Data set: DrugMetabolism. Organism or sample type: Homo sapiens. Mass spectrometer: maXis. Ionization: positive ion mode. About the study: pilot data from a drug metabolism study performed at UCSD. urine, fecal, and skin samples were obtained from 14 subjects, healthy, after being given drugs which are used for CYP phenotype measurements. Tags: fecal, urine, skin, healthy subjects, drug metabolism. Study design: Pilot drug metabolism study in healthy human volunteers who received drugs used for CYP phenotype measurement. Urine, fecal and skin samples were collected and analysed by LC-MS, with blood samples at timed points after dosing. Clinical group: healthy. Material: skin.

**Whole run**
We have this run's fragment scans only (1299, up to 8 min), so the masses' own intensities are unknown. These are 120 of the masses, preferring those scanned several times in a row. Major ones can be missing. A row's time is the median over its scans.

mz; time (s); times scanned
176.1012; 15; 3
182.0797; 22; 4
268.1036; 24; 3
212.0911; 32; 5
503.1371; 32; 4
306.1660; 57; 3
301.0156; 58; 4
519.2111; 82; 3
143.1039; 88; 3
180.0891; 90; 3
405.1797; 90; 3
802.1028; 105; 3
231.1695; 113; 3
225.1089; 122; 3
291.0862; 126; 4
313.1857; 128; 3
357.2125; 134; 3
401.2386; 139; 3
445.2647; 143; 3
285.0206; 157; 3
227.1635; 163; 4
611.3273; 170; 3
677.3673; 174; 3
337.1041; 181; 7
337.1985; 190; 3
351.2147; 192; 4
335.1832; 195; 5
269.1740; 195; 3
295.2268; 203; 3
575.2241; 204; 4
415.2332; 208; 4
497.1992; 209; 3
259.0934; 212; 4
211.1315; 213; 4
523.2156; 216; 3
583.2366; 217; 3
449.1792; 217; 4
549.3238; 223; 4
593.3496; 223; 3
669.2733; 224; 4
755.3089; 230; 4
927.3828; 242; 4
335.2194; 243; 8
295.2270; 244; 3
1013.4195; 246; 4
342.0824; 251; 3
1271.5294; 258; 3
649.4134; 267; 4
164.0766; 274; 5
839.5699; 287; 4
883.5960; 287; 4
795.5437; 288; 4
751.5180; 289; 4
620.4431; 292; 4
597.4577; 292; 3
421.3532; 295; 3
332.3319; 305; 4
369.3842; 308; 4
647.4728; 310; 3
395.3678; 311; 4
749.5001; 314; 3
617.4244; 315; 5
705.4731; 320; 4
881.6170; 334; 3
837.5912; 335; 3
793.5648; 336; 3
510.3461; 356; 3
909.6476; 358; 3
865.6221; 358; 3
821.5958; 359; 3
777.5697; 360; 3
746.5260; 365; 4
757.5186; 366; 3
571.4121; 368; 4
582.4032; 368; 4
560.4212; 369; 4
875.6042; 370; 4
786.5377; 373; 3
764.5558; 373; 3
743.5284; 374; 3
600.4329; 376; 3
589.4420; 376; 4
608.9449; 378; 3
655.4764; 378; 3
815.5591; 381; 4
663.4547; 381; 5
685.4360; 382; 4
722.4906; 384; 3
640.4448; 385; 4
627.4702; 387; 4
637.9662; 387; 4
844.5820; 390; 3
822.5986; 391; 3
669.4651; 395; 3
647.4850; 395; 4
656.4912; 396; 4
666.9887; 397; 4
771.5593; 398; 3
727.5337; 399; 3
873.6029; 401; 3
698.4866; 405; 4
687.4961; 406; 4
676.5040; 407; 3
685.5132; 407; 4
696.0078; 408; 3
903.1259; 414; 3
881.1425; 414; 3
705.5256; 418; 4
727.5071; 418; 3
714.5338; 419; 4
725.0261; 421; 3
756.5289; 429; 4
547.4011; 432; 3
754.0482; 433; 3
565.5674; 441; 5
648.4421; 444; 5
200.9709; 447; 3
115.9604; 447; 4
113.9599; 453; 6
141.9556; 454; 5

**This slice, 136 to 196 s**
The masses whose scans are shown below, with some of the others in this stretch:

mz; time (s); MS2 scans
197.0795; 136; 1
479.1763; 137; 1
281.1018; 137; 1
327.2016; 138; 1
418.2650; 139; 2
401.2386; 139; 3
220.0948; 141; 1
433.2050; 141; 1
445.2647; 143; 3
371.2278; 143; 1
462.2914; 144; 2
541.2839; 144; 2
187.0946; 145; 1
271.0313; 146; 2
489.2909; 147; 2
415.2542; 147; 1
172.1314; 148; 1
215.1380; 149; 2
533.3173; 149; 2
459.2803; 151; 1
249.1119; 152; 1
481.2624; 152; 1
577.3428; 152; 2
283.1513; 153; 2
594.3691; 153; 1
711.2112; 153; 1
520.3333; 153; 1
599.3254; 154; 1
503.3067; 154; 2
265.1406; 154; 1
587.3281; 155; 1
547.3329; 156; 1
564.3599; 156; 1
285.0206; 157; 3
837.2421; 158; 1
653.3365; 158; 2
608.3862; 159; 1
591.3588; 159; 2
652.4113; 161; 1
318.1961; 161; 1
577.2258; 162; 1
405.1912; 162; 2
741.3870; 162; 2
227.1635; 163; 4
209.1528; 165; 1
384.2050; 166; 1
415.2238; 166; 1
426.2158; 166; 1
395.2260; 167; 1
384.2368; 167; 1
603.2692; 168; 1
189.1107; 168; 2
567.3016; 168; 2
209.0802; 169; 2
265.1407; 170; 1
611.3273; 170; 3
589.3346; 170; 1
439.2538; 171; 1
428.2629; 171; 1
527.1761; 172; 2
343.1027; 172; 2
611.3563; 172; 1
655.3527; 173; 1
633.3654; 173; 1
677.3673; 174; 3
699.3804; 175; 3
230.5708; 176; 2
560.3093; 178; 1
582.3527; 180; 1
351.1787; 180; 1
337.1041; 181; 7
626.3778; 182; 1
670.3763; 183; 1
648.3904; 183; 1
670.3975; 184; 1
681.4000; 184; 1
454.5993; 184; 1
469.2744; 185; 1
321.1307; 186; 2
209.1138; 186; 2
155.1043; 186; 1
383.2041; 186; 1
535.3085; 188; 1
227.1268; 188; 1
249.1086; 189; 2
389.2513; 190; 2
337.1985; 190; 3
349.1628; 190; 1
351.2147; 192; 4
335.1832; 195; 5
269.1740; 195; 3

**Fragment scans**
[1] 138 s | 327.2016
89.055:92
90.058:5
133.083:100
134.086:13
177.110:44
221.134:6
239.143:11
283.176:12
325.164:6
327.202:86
Ion formula C14H31O8+; adduct and structure open. This scan alone may not settle the call. Much of the strong signal is not assigned to this ion.

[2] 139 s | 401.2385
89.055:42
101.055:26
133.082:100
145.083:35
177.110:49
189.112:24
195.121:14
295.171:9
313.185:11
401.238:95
Tentative composition C17H37O10+. This scan alone may not settle the call. Much of the strong signal is not assigned to this ion.

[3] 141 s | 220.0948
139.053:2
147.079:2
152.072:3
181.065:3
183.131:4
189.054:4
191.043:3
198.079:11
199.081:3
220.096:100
Tentative composition C10H15NNaO3+. Another ion of the same compound would help confirm this.

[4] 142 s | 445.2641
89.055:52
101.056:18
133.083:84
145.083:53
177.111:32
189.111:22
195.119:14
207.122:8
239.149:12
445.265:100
Ion formula C19H41O11+; adduct and structure open. This scan alone may not settle the call. Much of the strong signal is not assigned to this ion.

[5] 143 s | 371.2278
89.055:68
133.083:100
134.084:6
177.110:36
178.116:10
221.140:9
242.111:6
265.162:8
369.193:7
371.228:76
Ion formula C16H35O9+; adduct and structure open. This scan alone may not settle the call. Much of the strong signal is not assigned to this ion.

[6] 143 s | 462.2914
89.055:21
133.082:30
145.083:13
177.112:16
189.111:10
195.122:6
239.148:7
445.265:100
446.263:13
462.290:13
Tentative composition C19H44NO11+. Another ion of the same compound would help confirm this. Confidence 0.87.
Assigned peaks: 462.290 = C19H44NO11+ precursor | 445.265 = C19H41O11+ | 239.148 = C10H23O6+ | 195.122 = C8H19O5+ | 189.111 = C9H17O4+ | 177.112 = C8H17O4+

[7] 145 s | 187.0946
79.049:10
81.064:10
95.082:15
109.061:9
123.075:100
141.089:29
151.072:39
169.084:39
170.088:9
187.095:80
Ion formula C9H15O4+; adduct and structure open. This scan alone may not settle the call.

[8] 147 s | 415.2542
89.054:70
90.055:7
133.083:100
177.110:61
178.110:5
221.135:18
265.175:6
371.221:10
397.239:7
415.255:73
Ion formula C18H39O10+; adduct and structure open. This scan alone may not settle the call. Much of the strong signal is not assigned to this ion.

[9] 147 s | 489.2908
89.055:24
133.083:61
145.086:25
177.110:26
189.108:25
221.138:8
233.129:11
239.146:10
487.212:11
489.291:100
Ion formula C21H45O12+; adduct and structure open. This scan alone may not settle the call.

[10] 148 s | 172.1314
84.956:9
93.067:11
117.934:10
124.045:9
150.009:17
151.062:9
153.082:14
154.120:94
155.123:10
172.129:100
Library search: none. Formula: undetermined. Losses from the precursor: H2O to 154.120.

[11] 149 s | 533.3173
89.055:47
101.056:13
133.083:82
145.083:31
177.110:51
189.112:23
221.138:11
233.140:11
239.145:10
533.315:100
Ion formula C23H49O13+; adduct and structure open. This scan alone may not settle the call.

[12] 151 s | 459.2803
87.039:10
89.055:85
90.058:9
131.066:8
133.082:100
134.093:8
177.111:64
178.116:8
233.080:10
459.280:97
Ion formula C20H43O11+; adduct and structure open. This scan alone may not settle the call. Much of the strong signal is not assigned to this ion.

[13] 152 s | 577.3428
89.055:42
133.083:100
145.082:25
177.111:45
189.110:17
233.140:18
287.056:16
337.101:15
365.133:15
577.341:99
Tentative composition C25H53O14+. Another ion of the same compound would help confirm this. Much of the strong signal is not assigned to this ion.

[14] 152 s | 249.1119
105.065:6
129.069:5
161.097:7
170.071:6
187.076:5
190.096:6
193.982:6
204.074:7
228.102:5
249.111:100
Ion formula C14H17O4+; adduct and structure open. This scan alone may not settle the call.

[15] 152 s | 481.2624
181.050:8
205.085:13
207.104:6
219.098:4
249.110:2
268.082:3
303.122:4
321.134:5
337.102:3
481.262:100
[M+Na]+ of C20H42O11, probably decaethylene glycol, OCCOCCOCCOCCOCCOCCOCCOCCOCCOCCO. Another ion of the same compound would help confirm this. Confidence 0.75.
Assigned peaks: 481.262 = C20H42NaO11+ precursor | 205.085 = C12H13O3+ | 181.050 = C9H9O4+

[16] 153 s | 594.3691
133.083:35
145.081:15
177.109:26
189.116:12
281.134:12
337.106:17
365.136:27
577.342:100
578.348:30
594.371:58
Ion formula C25H56NO14+; adduct and structure open. This scan alone may not settle the call.

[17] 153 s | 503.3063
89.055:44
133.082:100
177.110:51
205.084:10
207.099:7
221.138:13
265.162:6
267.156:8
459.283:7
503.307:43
Ion formula C22H47O12+; adduct and structure open. This scan alone may not settle the call. Much of the strong signal is not assigned to this ion.

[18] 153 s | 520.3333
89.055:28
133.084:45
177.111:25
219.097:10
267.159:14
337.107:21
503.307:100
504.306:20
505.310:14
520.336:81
[M+NH4]+ of C22H46O12, probably undecaethylene glycol, OCCOCCOCCOCCOCCOCCOCCOCCOCCOCCOCCO. Confidence 0.82.
Assigned peaks: 520.336 = C22H50NO12+ precursor | 503.307 = C22H47O12+ | 267.159 = C15H23O4+ | 177.111 = C8H17O4+ (piece *CCOCCOCCOCCO) | 133.084 = C6H13O3+ (piece *CCOCCOCCO)
Possible structures for C22H46O12 [M+NH4]+ (probability): 0.82 undecaethylene glycol, OCCOCCOCCOCCOCCOCCOCCOCCOCCOCCOCCO | 0.18 none of these

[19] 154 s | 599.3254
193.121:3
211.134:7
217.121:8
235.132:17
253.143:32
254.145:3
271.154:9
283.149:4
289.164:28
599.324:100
Ion C25H52NaO14+, likely [M+Na]+ of C25H52O14; structure open. Another ion of the same compound would help confirm this. Confidence 0.70.
Assigned peaks: 599.324 = C25H52NaO14+ precursor | 271.154 = C14H23O5+ | 253.143 = C14H21O4+ | 235.132 = C14H19O3+ | 211.134 = C12H19O3+ | 193.121 = C12H17O2+

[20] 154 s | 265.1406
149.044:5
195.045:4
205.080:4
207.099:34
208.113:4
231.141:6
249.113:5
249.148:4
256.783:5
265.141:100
Tentative composition C15H21O4+. This scan alone may not settle the call. Confidence 0.85.
Assigned peaks: 265.141 = C15H21O4+ precursor | 249.113 = C14H17O4+ | 207.099 = C12H15O3+
Possible structures for C15H20O4 [M+H]+ (probability): 0.14 Michelenolide, C=C1C(=O)OC2C1CCC1(C)OC1CCC1(C)OC21 | 0.05 11,13-Dehydroeriolin, C=C1C(=O)OC2CC3(C)OC3CCC3(C)OC3CC12 | 0.81 none of these

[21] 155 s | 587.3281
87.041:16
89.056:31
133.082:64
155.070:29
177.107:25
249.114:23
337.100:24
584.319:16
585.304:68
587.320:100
Tentative composition C26H51O14+. This scan alone may not settle the call. Much of the strong signal is not assigned to this ion.

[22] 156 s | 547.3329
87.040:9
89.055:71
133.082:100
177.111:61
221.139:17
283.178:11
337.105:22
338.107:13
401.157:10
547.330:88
Tentative composition C24H51O13+. Much of the strong signal is not assigned to this ion.

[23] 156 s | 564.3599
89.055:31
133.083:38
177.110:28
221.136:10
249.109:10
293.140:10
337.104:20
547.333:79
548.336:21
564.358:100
[M+NH4]+ of C24H50O13, probably dodecaethylene glycol, OCCOCCOCCOCCOCCOCCOCCOCCOCCOCCOCCOCCO.

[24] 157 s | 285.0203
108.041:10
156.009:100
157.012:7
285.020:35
[M+H]+ of C10H9ClN4O2S, probably Sulfachloropyridazine, Nc1ccc(S(=O)(=O)Nc2ccc(Cl)nn2)cc1. Confidence 0.90. Likely class: Benzene and substituted derivatives.
Possible structures for C10H9ClN4O2S [M+H]+ (probability): 0.90 Sulfachloropyridazine, Nc1ccc(S(=O)(=O)Nc2ccc(Cl)nn2)cc1 | 0.04 Sulfaclozine, Nc1ccc(S(=O)(=O)Nc2cncc(Cl)n2)cc1 | 0.06 none of these

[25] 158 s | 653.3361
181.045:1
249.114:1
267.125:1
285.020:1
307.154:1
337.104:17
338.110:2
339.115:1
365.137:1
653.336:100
Tentative composition C28H54NaO15+. Another ion of the same compound would help confirm this. Confidence 0.70.
Assigned peaks: 653.336 = C28H54NaO15+ precursor | 365.137 = C13H26NaO10+ | 307.154 = C17H23O5+ | 181.045 = C7H10NaO4+

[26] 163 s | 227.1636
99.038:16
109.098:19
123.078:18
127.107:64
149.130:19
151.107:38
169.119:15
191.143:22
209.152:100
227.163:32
Ion C13H23O3+, likely [M+H]+ of C13H22O3; structure open. Much of the strong signal is not assigned to this ion.

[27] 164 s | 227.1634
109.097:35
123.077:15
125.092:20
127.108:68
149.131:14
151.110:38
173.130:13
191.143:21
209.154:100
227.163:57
Ion C13H23O3+, likely [M+H]+ of C13H22O3; structure open. This scan alone may not settle the call. Confidence 0.90.
Assigned peaks: 227.163 = C13H23O3+ precursor | 209.154 = C13H21O2+ | 191.143 = C13H19O+ | 173.130 = C13H17+ | 151.110 = C10H15O+ | 149.131 = C11H17+

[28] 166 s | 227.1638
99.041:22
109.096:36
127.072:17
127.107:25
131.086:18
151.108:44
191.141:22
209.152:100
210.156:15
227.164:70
Ion formula C13H23O3+; adduct and structure open. Much of the strong signal is not assigned to this ion.

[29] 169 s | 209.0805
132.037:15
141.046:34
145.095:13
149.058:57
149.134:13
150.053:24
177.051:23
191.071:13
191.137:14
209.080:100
Tentative composition C11H13O4+. Much of the strong signal is not assigned to this ion.

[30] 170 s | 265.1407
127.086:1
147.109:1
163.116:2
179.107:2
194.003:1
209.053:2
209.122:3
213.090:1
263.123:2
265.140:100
Tentative composition C15H21O4+. This scan alone may not settle the call.

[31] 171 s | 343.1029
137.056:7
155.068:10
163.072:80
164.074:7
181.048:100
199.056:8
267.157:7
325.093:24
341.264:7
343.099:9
Tentative composition C15H19O9+. This scan alone may not settle the call. Confidence 0.77.
Assigned peaks: 343.099 = C15H19O9+ precursor | 325.093 = C15H17O8+ | 181.048 = C9H9O4+ | 155.068 = C8H11O3+

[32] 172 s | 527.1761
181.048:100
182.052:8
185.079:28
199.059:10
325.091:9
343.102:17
[M+H]+ of C24H30O13; a weak lead is COc1cc(C(=O)OCC2OC(Oc3cc(OC)c(OC)c(OC)c3)C(O)C(O)C2O)cc(OC)c1O or something close to it. Confidence 0.53. Likely class: Tannins.
Assigned peaks: 343.102 = C15H19O9+ | 325.091 = C15H17O8+ | 199.059 = C9H11O5+ | 185.079 = C9H13O4+ | 181.048 = C9H9O4+
Possible structures for C24H30O13 [M+H]+ (probability): 0.12 COc1cc(C(=O)OCC2OC(Oc3cc(OC)c(OC)c(OC)c3)C(O)C(O)C2O)cc(OC)c1O | 0.04 COc1cc(OC)c(OC2OC(COC(=O)c3cc(OC)c(O)c(OC)c3)C(O)C(O)C2O)c(OC)c1 (in silico) | 0.84 none of these

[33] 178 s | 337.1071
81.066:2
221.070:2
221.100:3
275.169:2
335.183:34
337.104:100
Tentative composition C18H18NaO5+. Another ion of the same compound would help confirm this.

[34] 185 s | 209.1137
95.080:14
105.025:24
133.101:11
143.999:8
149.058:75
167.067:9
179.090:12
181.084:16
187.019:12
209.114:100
Tentative composition C10H18NaO3+. This scan alone may not settle the call. Confidence 0.81.
Assigned peaks: 209.114 = C10H18NaO3+ precursor | 181.084 = C8H14NaO3+ | 167.067 = C7H12NaO3+ | 149.058 = C7H10NaO2+ | 133.101 = C10H13+

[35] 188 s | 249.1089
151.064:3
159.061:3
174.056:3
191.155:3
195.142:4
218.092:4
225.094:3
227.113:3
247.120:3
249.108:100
Ion formula C12H18NaO4+; adduct and structure open. Another ion of the same compound would help confirm this.

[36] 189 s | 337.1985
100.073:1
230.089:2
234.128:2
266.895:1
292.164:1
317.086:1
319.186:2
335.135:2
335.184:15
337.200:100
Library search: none. Formula: undetermined. Losses from the precursor: H2O to 319.186.

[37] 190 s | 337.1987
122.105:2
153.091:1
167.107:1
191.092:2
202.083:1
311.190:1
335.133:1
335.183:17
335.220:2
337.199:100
Tentative composition C17H30NaO5+.

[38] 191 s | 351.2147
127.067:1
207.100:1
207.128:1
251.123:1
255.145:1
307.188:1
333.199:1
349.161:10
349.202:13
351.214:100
Tentative composition C18H32NaO5+. This scan alone may not settle the call.

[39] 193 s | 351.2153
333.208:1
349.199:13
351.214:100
Tentative composition C18H32NaO5+.

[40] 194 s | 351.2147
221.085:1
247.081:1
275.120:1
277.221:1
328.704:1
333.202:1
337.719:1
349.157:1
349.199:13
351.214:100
Ion C18H32NaO5+, likely [M+Na]+ of C18H32O5; structure open.

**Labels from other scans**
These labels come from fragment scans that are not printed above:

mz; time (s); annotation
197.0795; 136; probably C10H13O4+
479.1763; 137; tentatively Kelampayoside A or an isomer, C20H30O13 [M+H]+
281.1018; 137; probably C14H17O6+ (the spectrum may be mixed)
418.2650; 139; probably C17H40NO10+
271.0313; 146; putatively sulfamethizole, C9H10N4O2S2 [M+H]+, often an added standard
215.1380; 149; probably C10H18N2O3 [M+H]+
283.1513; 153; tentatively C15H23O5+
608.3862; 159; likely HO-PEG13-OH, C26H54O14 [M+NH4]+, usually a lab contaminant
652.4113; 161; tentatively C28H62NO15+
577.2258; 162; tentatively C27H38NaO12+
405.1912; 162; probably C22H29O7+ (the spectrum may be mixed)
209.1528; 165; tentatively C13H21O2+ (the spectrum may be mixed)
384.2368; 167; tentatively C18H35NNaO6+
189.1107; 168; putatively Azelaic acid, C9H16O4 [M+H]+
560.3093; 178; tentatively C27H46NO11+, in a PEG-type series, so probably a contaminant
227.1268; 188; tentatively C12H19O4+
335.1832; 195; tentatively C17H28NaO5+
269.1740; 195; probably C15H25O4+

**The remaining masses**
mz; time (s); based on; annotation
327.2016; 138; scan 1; probably C14H31O8+ (the spectrum may be mixed), in a PEG-type series, so probably a contaminant
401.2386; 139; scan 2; tentatively C17H37O10+ (the spectrum may be mixed), in a PEG-type series, so probably a contaminant
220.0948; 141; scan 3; tentatively C10H15NNaO3+
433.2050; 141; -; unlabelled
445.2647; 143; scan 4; probably C19H41O11+ (the spectrum may be mixed), in a PEG-type series, so probably a contaminant
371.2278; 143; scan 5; probably C16H35O9+ (the spectrum may be mixed), in a PEG-type series, so probably a contaminant
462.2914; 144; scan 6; tentatively C19H44NO11+
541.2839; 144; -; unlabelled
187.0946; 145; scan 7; probably C9H15O4+
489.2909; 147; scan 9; probably C21H45O12+, in a PEG-type series, so probably a contaminant
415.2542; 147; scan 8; probably C18H39O10+ (the spectrum may be mixed), in a PEG-type series, so probably a contaminant
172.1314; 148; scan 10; unlabelled
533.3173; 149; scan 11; probably C23H49O13+, in a PEG-type series, so probably a contaminant
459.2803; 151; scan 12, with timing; probably [M+H]+ of the molecule that gives 481.2624 (likely decaethylene glycol), usually a lab contaminant
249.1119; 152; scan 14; probably C14H17O4+
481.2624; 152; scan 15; likely decaethylene glycol, C20H42O11 [M+Na]+, usually a lab contaminant
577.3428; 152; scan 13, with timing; probably [M+H]+ of the molecule that gives 599.3254 (C25H52O14)
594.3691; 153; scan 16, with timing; probably [M+NH4]+ of the molecule that gives 599.3254 (C25H52O14)
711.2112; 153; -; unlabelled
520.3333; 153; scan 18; likely undecaethylene glycol, C22H46O12 [M+NH4]+, usually a lab contaminant
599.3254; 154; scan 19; probably C25H52O14 [M+Na]+
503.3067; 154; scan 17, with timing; probably [M+H]+ of the molecule that gives 520.3333 (likely undecaethylene glycol), usually a lab contaminant
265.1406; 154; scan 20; tentatively C15H21O4+
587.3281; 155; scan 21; tentatively C26H51O14+ (the spectrum may be mixed)
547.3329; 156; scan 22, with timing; probably [M+H]+ of the molecule that gives 564.3599 (likely dodecaethylene glycol), usually a lab contaminant
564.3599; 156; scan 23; likely dodecaethylene glycol, C24H50O13 [M+NH4]+, usually a lab contaminant
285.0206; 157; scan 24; likely Sulfachloropyridazine, C10H9ClN4O2S [M+H]+, often an added standard
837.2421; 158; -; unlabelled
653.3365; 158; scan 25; tentatively C28H54NaO15+
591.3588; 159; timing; probably [M+H]+ of the molecule that gives 608.3862 (likely HO-PEG13-OH), usually a lab contaminant
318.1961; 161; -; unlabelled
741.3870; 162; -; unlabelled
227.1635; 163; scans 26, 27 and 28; probably C13H22O3 [M+H]+ (the spectrum may be mixed)
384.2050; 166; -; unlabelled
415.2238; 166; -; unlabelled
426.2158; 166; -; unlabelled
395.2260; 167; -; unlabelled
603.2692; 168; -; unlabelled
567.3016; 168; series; likely a PEG-type polymer or detergent, one of a series with steps of C2H4O
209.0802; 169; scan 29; tentatively C11H13O4+ (the spectrum may be mixed)
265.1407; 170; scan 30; tentatively C15H21O4+
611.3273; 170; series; likely a PEG-type polymer or detergent, one of a series with steps of C2H4O
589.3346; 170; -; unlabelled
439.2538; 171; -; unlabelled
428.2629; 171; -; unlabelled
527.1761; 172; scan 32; tentatively COc1cc(C(=O)OCC2OC(Oc3cc(OC)c(OC)c(OC)c3)C(O)C(O)C2O)cc(OC)c1O or an isomer, C24H30O13 [M+H]+
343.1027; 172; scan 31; tentatively C15H19O9+
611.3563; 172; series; likely a PEG-type polymer or detergent, one of a series with steps of C2H4O
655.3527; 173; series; likely a PEG-type polymer or detergent, one of a series with steps of C2H4O
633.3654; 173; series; likely a PEG-type polymer or detergent, one of a series with steps of C2H4O
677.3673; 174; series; likely a PEG-type polymer or detergent, one of a series with steps of C2H4O
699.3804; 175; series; likely a PEG-type polymer or detergent, one of a series with steps of C2H4O
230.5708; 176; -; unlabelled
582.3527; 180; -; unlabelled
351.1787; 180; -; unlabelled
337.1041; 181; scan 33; tentatively C18H18NaO5+
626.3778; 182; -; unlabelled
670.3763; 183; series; likely a PEG-type polymer or detergent, one of a series with steps of C2H4O
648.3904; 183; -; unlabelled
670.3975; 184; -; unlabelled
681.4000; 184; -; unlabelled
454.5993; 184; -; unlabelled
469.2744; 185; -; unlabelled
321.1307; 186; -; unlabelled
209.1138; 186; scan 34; tentatively C10H18NaO3+
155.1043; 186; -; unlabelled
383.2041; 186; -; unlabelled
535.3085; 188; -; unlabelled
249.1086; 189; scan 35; probably C12H18NaO4+
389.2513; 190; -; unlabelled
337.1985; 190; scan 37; tentatively C17H30NaO5+
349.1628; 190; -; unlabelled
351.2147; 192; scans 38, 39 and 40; probably C18H32O5 [M+Na]+

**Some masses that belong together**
- At 152 s, 2 masses probably come from one molecule, likely decaethylene glycol (C20H42O11), usually a lab contaminant: 481.2624 [M+Na]+ and 459.2803 [M+H]+.
- At 153 s, 2 masses probably come from one molecule, likely undecaethylene glycol (C22H46O12), usually a lab contaminant: 520.3333 [M+NH4]+ and 503.3067 [M+H]+.
- At 154 s, 3 masses probably come from one molecule, C25H52O14: 599.3254 [M+Na]+, 577.3428 [M+H]+ and 594.3691 [M+NH4]+.
- At 156 s, 2 masses probably come from one molecule, likely dodecaethylene glycol (C24H50O13), usually a lab contaminant: 564.3599 [M+NH4]+ and 547.3329 [M+H]+.
- At 159 s, 2 masses probably come from one molecule, likely HO-PEG13-OH (C26H54O14), usually a lab contaminant: 608.3862 [M+NH4]+ and 591.3588 [M+H]+.